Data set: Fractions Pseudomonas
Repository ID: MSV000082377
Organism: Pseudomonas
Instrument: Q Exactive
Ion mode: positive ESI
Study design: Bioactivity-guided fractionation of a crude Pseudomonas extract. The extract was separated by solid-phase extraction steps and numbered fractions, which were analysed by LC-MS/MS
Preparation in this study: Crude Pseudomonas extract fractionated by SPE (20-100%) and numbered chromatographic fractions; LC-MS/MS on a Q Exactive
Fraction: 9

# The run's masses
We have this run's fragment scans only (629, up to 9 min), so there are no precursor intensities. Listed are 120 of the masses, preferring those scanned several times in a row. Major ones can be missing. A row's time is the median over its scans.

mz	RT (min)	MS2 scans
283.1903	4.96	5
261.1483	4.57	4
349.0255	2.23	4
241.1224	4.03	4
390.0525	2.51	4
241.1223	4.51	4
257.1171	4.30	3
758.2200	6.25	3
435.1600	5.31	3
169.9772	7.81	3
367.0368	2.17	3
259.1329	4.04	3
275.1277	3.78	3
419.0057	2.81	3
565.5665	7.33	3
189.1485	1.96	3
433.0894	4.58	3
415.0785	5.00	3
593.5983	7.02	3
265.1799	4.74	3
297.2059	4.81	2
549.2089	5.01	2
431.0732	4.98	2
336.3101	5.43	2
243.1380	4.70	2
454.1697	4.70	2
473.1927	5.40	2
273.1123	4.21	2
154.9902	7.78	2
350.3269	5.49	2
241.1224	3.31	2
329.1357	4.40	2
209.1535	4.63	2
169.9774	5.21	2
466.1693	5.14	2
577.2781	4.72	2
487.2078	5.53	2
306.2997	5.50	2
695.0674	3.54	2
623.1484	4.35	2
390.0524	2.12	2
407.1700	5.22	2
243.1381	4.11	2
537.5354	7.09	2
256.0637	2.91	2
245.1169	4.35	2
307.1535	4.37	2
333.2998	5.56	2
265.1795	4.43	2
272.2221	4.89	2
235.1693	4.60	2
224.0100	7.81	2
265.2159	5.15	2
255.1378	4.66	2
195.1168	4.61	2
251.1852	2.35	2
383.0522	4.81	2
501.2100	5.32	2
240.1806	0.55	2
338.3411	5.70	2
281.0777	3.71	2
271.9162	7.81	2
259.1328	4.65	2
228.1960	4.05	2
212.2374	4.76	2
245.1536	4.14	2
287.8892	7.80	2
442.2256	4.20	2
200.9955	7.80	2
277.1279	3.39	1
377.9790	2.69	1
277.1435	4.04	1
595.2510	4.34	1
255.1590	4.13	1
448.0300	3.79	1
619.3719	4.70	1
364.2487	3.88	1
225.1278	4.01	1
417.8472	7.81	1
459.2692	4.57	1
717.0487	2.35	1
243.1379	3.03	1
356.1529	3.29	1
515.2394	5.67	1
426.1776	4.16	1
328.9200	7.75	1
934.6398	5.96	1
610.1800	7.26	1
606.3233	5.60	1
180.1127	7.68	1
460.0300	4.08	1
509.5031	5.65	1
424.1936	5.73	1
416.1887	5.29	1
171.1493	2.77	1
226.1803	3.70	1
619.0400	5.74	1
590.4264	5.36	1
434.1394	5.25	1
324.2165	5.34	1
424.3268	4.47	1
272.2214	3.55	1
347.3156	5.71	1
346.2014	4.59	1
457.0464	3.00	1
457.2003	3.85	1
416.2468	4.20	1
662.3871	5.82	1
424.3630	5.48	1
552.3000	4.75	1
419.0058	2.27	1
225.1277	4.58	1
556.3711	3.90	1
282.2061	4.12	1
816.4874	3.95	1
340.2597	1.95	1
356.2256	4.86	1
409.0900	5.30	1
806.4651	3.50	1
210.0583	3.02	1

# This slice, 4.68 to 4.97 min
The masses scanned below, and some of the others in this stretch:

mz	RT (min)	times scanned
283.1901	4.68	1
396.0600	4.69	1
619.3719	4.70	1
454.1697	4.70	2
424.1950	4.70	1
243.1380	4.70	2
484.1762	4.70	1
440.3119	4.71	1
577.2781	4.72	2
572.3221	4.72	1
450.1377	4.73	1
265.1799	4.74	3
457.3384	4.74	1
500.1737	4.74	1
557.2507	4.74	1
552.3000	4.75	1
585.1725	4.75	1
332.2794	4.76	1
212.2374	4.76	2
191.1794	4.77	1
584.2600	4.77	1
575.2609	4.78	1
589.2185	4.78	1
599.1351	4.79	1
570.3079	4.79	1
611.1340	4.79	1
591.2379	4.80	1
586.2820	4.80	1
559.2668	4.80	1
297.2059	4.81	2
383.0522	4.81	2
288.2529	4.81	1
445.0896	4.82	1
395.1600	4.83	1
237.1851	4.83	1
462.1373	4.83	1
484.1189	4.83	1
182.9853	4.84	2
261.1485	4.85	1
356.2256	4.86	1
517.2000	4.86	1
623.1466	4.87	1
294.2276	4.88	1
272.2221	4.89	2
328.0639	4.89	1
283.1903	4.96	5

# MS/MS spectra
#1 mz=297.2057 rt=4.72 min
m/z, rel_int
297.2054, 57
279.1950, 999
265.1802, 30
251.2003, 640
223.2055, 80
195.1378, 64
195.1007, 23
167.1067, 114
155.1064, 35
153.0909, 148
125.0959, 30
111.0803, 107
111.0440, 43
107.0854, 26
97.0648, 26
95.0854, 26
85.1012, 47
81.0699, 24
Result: Ion C17H29O4+, likely [M+H]+ of C17H28O4; structure open.
Annotated peaks: m/z 297.2054 C17H29O4+ precursor | m/z 279.1950 C17H27O3+ loss of H2O | m/z 251.2003 C16H27O2+ loss of CH2O2 | m/z 223.2055 C15H27O+ loss of C2H2O3 | m/z 195.1378 C12H19O2+ | m/z 167.1067 C10H15O2+ | m/z 153.0909 C9H13O2+ | m/z 111.0803 C7H11O+ | m/z 111.0440 C6H7O2+ | m/z 85.1012 C6H13+

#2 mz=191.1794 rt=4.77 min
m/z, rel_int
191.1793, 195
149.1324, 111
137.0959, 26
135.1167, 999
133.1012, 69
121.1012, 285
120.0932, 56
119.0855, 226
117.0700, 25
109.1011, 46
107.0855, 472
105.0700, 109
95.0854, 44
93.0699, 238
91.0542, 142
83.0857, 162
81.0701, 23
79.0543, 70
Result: Composition C14H23+; not identified further. Possibly formed in the source.
Annotated peaks: m/z 191.1793 C14H23+ precursor | m/z 149.1324 C11H17+ loss of C3H6 | m/z 135.1167 C10H15+ loss of C4H8 | m/z 133.1012 C10H13+ loss of C4H10 | m/z 121.1012 C9H13+ loss of C5H10 | m/z 119.0855 C9H11+ loss of C5H12 | m/z 109.1011 C8H13+ loss of C6H10 | m/z 107.0855 C8H11+ loss of C6H12 | m/z 105.0700 C8H9+ loss of C6H14 | m/z 95.0854 C7H11+ loss of C7H12 | m/z 93.0699 C7H9+ loss of C7H14 | m/z 91.0542 C7H7+ | m/z 83.0857 C6H11+ | m/z 79.0543 C6H7+

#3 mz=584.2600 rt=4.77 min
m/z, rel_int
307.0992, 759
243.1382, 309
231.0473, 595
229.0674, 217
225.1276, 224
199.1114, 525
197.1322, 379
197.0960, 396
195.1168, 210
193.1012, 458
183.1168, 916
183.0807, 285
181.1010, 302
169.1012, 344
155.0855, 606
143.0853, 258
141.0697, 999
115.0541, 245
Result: Low-mass fragments fit 169.1012 C13H13+, 155.0855 C12H11+, 143.0853 C11H11+, 141.0697 C11H9+, 115.0541 C9H7+.

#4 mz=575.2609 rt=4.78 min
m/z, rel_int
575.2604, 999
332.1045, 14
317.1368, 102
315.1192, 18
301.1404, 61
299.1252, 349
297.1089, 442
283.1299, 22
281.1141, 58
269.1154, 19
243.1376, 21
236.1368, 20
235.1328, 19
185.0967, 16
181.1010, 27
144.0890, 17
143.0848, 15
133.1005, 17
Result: Ion formula probably C32H40NaO8+. This ion alone may not settle the call.
Annotated peaks: m/z 575.2604 C32H40NaO8+ precursor | m/z 315.1192 C16H20NaO5+ | m/z 301.1404 C16H22NaO4+ | m/z 299.1252 C16H20NaO4+ | m/z 297.1089 C16H18NaO4+ | m/z 283.1299 C16H20NaO3+ | m/z 281.1141 C16H18NaO3+ | m/z 269.1154 C15H18NaO3+ | m/z 243.1376 C16H19O2+ | m/z 235.1328 C14H19O3+ | m/z 181.1010 C14H13+

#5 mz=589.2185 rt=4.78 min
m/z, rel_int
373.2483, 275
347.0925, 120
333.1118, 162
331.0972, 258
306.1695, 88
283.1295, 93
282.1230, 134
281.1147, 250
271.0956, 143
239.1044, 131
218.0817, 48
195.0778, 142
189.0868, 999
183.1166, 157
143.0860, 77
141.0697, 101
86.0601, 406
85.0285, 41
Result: Low-mass fragments fit 143.0860 C11H11+, 141.0697 C11H9+, 86.0601 C4H8NO+.

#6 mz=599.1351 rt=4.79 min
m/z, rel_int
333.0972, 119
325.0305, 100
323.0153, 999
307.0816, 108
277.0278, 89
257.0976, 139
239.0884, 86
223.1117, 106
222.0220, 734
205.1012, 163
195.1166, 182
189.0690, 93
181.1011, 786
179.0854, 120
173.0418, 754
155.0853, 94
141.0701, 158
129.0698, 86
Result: Low-mass fragments fit 155.0853 C12H11+, 141.0701 C11H9+, 129.0698 C10H9+.

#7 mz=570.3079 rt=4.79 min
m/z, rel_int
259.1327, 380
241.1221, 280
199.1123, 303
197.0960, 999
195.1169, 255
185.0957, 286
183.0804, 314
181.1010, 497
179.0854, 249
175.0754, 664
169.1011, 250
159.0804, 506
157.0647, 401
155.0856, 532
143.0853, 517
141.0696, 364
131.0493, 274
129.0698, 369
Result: Ion C32H44NO8+, likely [M+NH4]+ of C32H40O8; structure open.
Annotated peaks: m/z 259.1327 C16H19O3+ | m/z 241.1221 C16H17O2+ | m/z 199.1123 C14H15O+ | m/z 197.0960 C14H13O+ | m/z 195.1169 C15H15+ | m/z 185.0957 C13H13O+ | m/z 183.0804 C13H11O+ | m/z 181.1010 C14H13+ | m/z 179.0854 C14H11+ | m/z 175.0754 C11H11O2+ | m/z 169.1011 C13H13+ | m/z 159.0804 C11H11O+ | m/z 157.0647 C11H9O+ | m/z 155.0856 C12H11+ | m/z 143.0853 C11H11+ | m/z 141.0696 C11H9+ | m/z 131.0493 C9H7O+ | m/z 129.0698 C10H9+

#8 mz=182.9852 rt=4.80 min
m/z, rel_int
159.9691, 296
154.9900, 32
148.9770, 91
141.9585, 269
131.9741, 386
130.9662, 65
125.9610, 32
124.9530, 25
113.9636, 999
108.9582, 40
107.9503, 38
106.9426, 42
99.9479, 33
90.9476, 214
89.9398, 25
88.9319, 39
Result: Reads as inorganic or metal-containing ion.

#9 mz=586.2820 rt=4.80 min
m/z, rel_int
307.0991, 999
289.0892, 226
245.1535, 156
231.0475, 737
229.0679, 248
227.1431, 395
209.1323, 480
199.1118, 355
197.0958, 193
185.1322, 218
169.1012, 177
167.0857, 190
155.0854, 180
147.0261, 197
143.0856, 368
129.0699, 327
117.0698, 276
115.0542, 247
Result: Low-mass fragments fit 169.1012 C13H13+, 155.0854 C12H11+, 143.0856 C11H11+, 129.0699 C10H9+, 117.0698 C9H9+, 115.0542 C9H7+. Candidate ion formulas, none certain: C32H44NO7S+, score 0.39.

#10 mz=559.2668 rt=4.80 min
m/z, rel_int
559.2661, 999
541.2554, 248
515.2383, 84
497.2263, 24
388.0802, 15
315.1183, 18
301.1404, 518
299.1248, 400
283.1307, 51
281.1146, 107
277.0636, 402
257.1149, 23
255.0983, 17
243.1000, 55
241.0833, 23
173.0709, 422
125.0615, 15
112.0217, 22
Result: Ion C32H40NaO7+, likely [M+Na]+ of C32H40O7; structure open.
Annotated peaks: m/z 559.2661 C32H40NaO7+ precursor | m/z 541.2554 C32H38NaO6+ loss of H2O | m/z 515.2383 C30H36NaO6+ loss of C2H4O | m/z 301.1404 C16H22NaO4+ | m/z 299.1248 C16H20NaO4+ | m/z 283.1307 C16H20NaO3+ | m/z 281.1146 C16H18NaO3+ | m/z 257.1149 C14H18NaO3+ | m/z 241.0833 C13H14NaO3+

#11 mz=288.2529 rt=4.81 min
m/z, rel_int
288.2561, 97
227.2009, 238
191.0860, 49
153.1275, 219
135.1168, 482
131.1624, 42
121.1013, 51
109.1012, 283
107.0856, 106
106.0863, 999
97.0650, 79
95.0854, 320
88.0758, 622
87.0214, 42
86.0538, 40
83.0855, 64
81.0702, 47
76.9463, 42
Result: Composition C16H34NO3+; not identified further.
Ranked candidates for C16H33NO3 [M+H]+: Lauryl diethanolamide, CCCCCCCCCCCC(=O)N(CCO)CCO: 0.12 | N-(1,3-dihydroxy-2-methylpropan-2-yl)dodecanamide, CCCCCCCCCCCC(=O)NC(C)(CO)CO: 0.03 | none of these: 0.85
Annotated peaks: m/z 288.2561 C16H34NO3+ precursor | m/z 227.2009 C14H27O2+ loss of C2H7NO | m/z 153.1275 C10H17O+ | m/z 135.1168 C10H15+ | m/z 121.1013 C9H13+ | m/z 109.1012 C8H13+ | m/z 107.0856 C8H11+ | m/z 106.0863 C4H12NO2+ | m/z 97.0650 C6H9O+ | m/z 95.0854 C7H11+ | m/z 88.0758 C4H10NO+ | m/z 83.0855 C6H11+ | m/z 81.0702 C6H9+

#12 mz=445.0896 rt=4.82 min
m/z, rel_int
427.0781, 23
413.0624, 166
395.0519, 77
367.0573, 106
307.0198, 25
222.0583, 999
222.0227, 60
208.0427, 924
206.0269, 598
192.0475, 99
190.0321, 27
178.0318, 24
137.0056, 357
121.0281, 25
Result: Ion formula probably C21H21N2O5S2+.
Annotated peaks: m/z 413.0624 C20H17N2O4S2+ loss of CH4O | m/z 395.0519 C20H15N2O3S2+ | m/z 367.0573 C19H15N2O2S2+ loss of C2H6O3 | m/z 222.0583 C11H12NO2S+ | m/z 222.0227 C10H8NO3S+ | m/z 208.0427 C10H10NO2S+ | m/z 206.0269 C10H8NO2S+ | m/z 192.0475 C10H10NOS+ | m/z 137.0056 C7H5OS+

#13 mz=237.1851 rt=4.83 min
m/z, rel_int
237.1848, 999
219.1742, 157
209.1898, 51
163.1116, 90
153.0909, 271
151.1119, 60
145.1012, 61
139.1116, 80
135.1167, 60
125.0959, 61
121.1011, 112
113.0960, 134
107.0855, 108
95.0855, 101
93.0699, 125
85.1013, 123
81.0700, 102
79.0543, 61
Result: Composition C15H25O2+; not identified further.
Annotated peaks: m/z 237.1848 C15H25O2+ precursor | m/z 219.1742 C15H23O+ loss of H2O | m/z 209.1898 C14H25O+ loss of CO | m/z 163.1116 C11H15O+ loss of C4H10O | m/z 153.0909 C9H13O2+ loss of C6H12 | m/z 151.1119 C10H15O+ loss of C5H10O | m/z 139.1116 C9H15O+ loss of C6H10O | m/z 135.1167 C10H15+ | m/z 125.0959 C8H13O+ | m/z 121.1011 C9H13+ | m/z 113.0960 C7H13O+ | m/z 107.0855 C8H11+ | m/z 95.0855 C7H11+ | m/z 93.0699 C7H9+ | m/z 85.1013 C6H13+ | m/z 81.0700 C6H9+ | m/z 79.0543 C6H7+

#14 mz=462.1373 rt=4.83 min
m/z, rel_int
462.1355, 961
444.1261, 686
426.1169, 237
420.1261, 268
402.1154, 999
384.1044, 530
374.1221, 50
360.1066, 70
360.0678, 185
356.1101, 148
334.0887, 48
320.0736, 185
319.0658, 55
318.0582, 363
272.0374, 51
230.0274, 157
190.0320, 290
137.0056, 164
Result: Neutral losses: H2O to 444.1261, 2 H2O to 426.1169, C2H2O to 420.1261, C2H4O2 to 402.1154. Candidate ion formulas, none certain: C26H24NO5S+, score 0.59; C20H25NNaO10+, score 0.34. Under C26H24NO5S+: peaks explained: 444.1261 C26H22NO4S+, 426.1169 C26H20NO3S+, 420.1261 C24H22NO4S+, 402.1154 C24H20NO3S+, 384.1044 C24H18NO2S+, 374.1221 C23H20NO2S+, 360.1066 C22H18NO2S+, 360.0678 C21H14NO3S+, 356.1101 C23H18NOS+, 334.0887 C20H16NO2S+, 320.0736 C19H14NO2S+, 318.0582 C19H12NO2S+, 272.0374 C14H10NO3S+, 230.0274 C12H8NO2S+, 190.0320 C10H8NOS+, 137.0056 C7H5OS+.

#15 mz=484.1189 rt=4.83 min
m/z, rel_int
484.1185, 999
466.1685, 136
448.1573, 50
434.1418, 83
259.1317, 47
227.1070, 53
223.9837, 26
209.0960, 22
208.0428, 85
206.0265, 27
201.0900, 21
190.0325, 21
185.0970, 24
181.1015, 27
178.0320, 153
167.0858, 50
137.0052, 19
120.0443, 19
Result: No confident match or formula.

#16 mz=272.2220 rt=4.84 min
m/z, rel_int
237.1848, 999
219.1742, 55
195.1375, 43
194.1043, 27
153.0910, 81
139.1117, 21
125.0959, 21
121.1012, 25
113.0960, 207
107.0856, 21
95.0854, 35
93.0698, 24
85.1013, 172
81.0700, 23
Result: Ion C15H30NO3+, likely [M+NH4]+ of C15H26O3; structure open.
Annotated peaks: m/z 237.1848 C15H25O2+ loss of H2O + NH3 | m/z 219.1742 C15H23O+ loss of 2 H2O + NH3 | m/z 195.1375 C12H19O2+ | m/z 113.0960 C7H13O+ | m/z 85.1013 C6H13+

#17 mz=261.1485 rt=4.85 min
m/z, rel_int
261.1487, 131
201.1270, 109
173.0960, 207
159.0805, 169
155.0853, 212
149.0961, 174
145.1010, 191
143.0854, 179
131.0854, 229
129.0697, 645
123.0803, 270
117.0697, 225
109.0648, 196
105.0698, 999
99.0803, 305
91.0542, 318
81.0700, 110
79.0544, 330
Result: Composition C16H21O3+; not identified further.
Annotated peaks: m/z 261.1487 C16H21O3+ precursor | m/z 201.1270 C14H17O+ loss of C2H4O2 | m/z 173.0960 C12H13O+ loss of C4H8O2 | m/z 159.0805 C11H11O+ | m/z 155.0853 C12H11+ | m/z 149.0961 C10H13O+ | m/z 145.1010 C11H13+ | m/z 143.0854 C11H11+ | m/z 131.0854 C10H11+ | m/z 129.0697 C10H9+ | m/z 123.0803 C8H11O+ | m/z 117.0697 C9H9+ | m/z 109.0648 C7H9O+ | m/z 105.0698 C8H9+ | m/z 99.0803 C6H11O+ | m/z 91.0542 C7H7+ | m/z 81.0700 C6H9+ | m/z 79.0544 C6H7+

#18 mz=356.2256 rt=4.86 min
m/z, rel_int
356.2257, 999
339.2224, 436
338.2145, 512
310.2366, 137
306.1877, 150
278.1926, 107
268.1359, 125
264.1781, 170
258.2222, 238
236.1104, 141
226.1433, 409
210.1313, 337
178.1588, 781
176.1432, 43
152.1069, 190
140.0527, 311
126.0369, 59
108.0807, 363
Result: Ion C19H34NO3S+, likely [M+H]+ of C19H33NO3S; structure open.
Annotated peaks: m/z 356.2257 C19H34NO3S+ precursor | m/z 339.2224 C19H33NO2S+• | m/z 338.2145 C19H32NO2S+ loss of H2O | m/z 310.2366 C18H32NO3+ loss of CH2S | m/z 306.1877 C18H28NOS+ | m/z 278.1926 C17H28NS+ loss of C2H6O3 | m/z 268.1359 C14H22NO2S+ loss of C5H12O | m/z 264.1781 C16H26NS+ loss of C3H8O3 | m/z 258.2222 C18H28N+ | m/z 226.1433 C12H20NO3+ | m/z 210.1313 C12H20NS+ | m/z 178.1588 C12H20N+ | m/z 176.1432 C12H18N+ | m/z 152.1069 C9H14NO+ | m/z 140.0527 C7H10NS+ | m/z 126.0369 C6H8NS+ | m/z 108.0807 C7H10N+

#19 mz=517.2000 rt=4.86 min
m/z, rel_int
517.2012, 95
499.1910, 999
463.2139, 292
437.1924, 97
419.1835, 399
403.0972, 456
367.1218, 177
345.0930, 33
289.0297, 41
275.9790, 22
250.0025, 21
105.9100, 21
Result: Neutral losses: H2O to 499.1910. Candidate ion formulas, none certain: C26H31ClFN4O4+, score 0.13.

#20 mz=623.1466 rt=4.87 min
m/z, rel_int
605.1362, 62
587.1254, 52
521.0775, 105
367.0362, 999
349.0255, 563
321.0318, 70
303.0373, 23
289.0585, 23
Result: Candidate ion formulas, none certain: C28H28N2NaO13+, score 0.17.

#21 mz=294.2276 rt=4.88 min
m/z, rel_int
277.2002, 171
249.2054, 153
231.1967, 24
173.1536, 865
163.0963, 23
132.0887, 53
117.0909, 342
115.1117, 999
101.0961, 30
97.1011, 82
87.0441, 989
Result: Ion C14H32NO5+, likely [M+NH4]+ of C14H28O5; structure open.
Ranked candidates for C14H28O5 [M+NH4]+: 2-[2-(2-butoxypropoxy)propoxy]propyl formate, CCCCOC(C)COC(C)COC(C)COC=O: 0.09 | CCCCOCC(C)OCC(C)OCC(C)OC=O (in silico): 0.07 | CCCCOCCCOCCCOCCCOC=O (in silico): 0.03 | 2-[2-(2-butan-2-yloxypropoxy)propoxy]propyl formate, CCC(C)OC(C)COC(C)COC(C)COC=O: 0.03 | none of these: 0.78
Annotated peaks: m/z 277.2002 C14H29O5+ loss of NH3 | m/z 249.2054 C13H29O4+ loss of CH3NO | m/z 173.1536 C10H21O2+ | m/z 117.0909 C6H13O2+ | m/z 115.1117 C7H15O+ | m/z 97.1011 C7H13+ | m/z 87.0441 C4H7O2+

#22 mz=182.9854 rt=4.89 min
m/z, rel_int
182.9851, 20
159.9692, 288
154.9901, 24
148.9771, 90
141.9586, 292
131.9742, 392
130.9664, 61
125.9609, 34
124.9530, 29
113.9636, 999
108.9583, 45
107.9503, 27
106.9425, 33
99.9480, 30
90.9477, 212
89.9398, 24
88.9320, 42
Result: Reads as iron adduct ion (FeC5H7N2O2+).

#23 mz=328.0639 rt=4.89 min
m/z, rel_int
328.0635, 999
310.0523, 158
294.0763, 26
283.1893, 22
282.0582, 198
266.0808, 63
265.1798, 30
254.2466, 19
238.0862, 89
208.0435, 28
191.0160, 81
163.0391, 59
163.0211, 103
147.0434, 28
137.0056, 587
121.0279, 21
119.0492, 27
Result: Ion C17H14NO4S+, likely [M+H]+ of C17H13NO4S; structure open.
Ranked candidates for C17H13NO4S [M+H]+: O=C(O)Cc1sc(-c2ccc(O)cc2)nc1-c1ccc(O)cc1 (in silico): 0.12 | 2-(2,5-dioxo-1-phenylpyrrolidin-3-yl)sulfanylbenzoic acid, O=C(O)c1ccccc1SC1CC(=O)N(c2ccccc2)C1=O: 0.10 | none of these: 0.78
Annotated peaks: m/z 328.0635 C17H14NO4S+ precursor | m/z 310.0523 C17H12NO3S+ loss of H2O | m/z 294.0763 C17H12NO4+ loss of H2S | m/z 282.0582 C16H12NO2S+ loss of CH2O2 | m/z 266.0808 C16H12NO3+ loss of CH2OS | m/z 238.0862 C15H12NO2+ loss of C2H2O2S | m/z 208.0435 C10H10NO2S+ | m/z 191.0160 C10H7O2S+ | m/z 163.0391 C9H7O3+ | m/z 163.0211 C9H7OS+ | m/z 147.0434 C9H7O2+ | m/z 137.0056 C7H5OS+ | m/z 119.0492 C8H7O+

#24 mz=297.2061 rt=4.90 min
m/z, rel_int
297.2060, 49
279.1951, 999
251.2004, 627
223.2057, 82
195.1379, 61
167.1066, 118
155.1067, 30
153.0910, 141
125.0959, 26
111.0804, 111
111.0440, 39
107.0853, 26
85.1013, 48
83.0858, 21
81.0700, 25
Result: Ion C17H29O4+, likely [M+H]+ of C17H28O4; structure open.
Annotated peaks: m/z 297.2060 C17H29O4+ precursor | m/z 279.1951 C17H27O3+ loss of H2O | m/z 251.2004 C16H27O2+ loss of CH2O2 | m/z 223.2057 C15H27O+ loss of C2H2O3 | m/z 195.1379 C12H19O2+ | m/z 167.1066 C10H15O2+ | m/z 153.0910 C9H13O2+ | m/z 111.0804 C7H11O+ | m/z 85.1013 C6H13+

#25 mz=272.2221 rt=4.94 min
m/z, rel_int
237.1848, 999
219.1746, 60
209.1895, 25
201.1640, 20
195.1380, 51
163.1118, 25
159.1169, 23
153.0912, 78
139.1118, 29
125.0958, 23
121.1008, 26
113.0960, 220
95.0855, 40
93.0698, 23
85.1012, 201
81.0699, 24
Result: Ion C15H30NO3+, likely [M+NH4]+ of C15H26O3; structure open.
Annotated peaks: m/z 237.1848 C15H25O2+ loss of H2O + NH3 | m/z 219.1746 C15H23O+ loss of 2 H2O + NH3 | m/z 195.1380 C12H19O2+ | m/z 113.0960 C7H13O+ | m/z 85.1012 C6H13+

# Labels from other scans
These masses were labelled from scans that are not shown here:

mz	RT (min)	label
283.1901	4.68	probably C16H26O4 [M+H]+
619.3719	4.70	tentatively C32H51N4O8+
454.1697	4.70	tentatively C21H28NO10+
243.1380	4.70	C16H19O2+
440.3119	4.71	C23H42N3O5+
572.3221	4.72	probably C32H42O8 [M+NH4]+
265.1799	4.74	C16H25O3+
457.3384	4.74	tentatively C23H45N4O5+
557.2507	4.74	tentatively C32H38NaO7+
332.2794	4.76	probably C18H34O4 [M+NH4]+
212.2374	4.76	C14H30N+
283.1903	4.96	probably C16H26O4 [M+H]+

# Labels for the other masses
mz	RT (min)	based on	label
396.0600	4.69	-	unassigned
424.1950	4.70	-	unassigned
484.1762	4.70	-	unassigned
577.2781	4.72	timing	probably [M+Na]+ of the molecule that gives 572.3221 (C32H42O8)
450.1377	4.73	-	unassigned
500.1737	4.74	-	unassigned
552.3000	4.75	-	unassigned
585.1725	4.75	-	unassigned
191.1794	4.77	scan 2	C14H23+
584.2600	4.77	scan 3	unassigned
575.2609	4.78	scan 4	tentatively C32H40NaO8+
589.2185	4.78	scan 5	unassigned
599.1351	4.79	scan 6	unassigned
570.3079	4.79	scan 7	probably C32H40O8 [M+NH4]+
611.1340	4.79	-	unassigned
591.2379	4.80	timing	probably [M+K]+ of the molecule that gives 570.3079 (C32H40O8)
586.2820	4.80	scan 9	unassigned
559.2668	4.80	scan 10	probably C32H40O7 [M+Na]+
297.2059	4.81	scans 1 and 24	probably C17H28O4 [M+H]+
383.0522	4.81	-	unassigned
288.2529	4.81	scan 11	C16H34NO3+
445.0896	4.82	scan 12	tentatively C21H21N2O5S2+
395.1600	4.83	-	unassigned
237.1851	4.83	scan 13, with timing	probably [M+H-H2O]+ of the molecule that gives 272.2221 (C15H26O3)
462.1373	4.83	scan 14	unassigned
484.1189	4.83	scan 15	unassigned
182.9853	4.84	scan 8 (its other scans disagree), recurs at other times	probably an inorganic or metal-containing ion (perhaps background, or a peak's tail)
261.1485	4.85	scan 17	C16H21O3+
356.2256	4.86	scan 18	probably C19H33NO3S [M+H]+
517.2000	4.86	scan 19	unassigned
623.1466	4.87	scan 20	unassigned
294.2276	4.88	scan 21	probably C14H28O5 [M+NH4]+
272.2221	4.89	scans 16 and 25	probably C15H26O3 [M+NH4]+
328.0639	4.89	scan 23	probably C17H13NO4S [M+H]+

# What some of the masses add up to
- At 4.72 min, 2 masses probably come from one molecule, C32H42O8: 572.3221 [M+NH4]+ and 577.2781 [M+Na]+.
- At 4.79 min, 2 masses probably come from one molecule, C32H40O8: 570.3079 [M+NH4]+ and 591.2379 [M+K]+.
- At 4.89 min, 2 masses probably come from one molecule, C15H26O3: 272.2221 [M+NH4]+ and 237.1851 [M+H-H2O]+.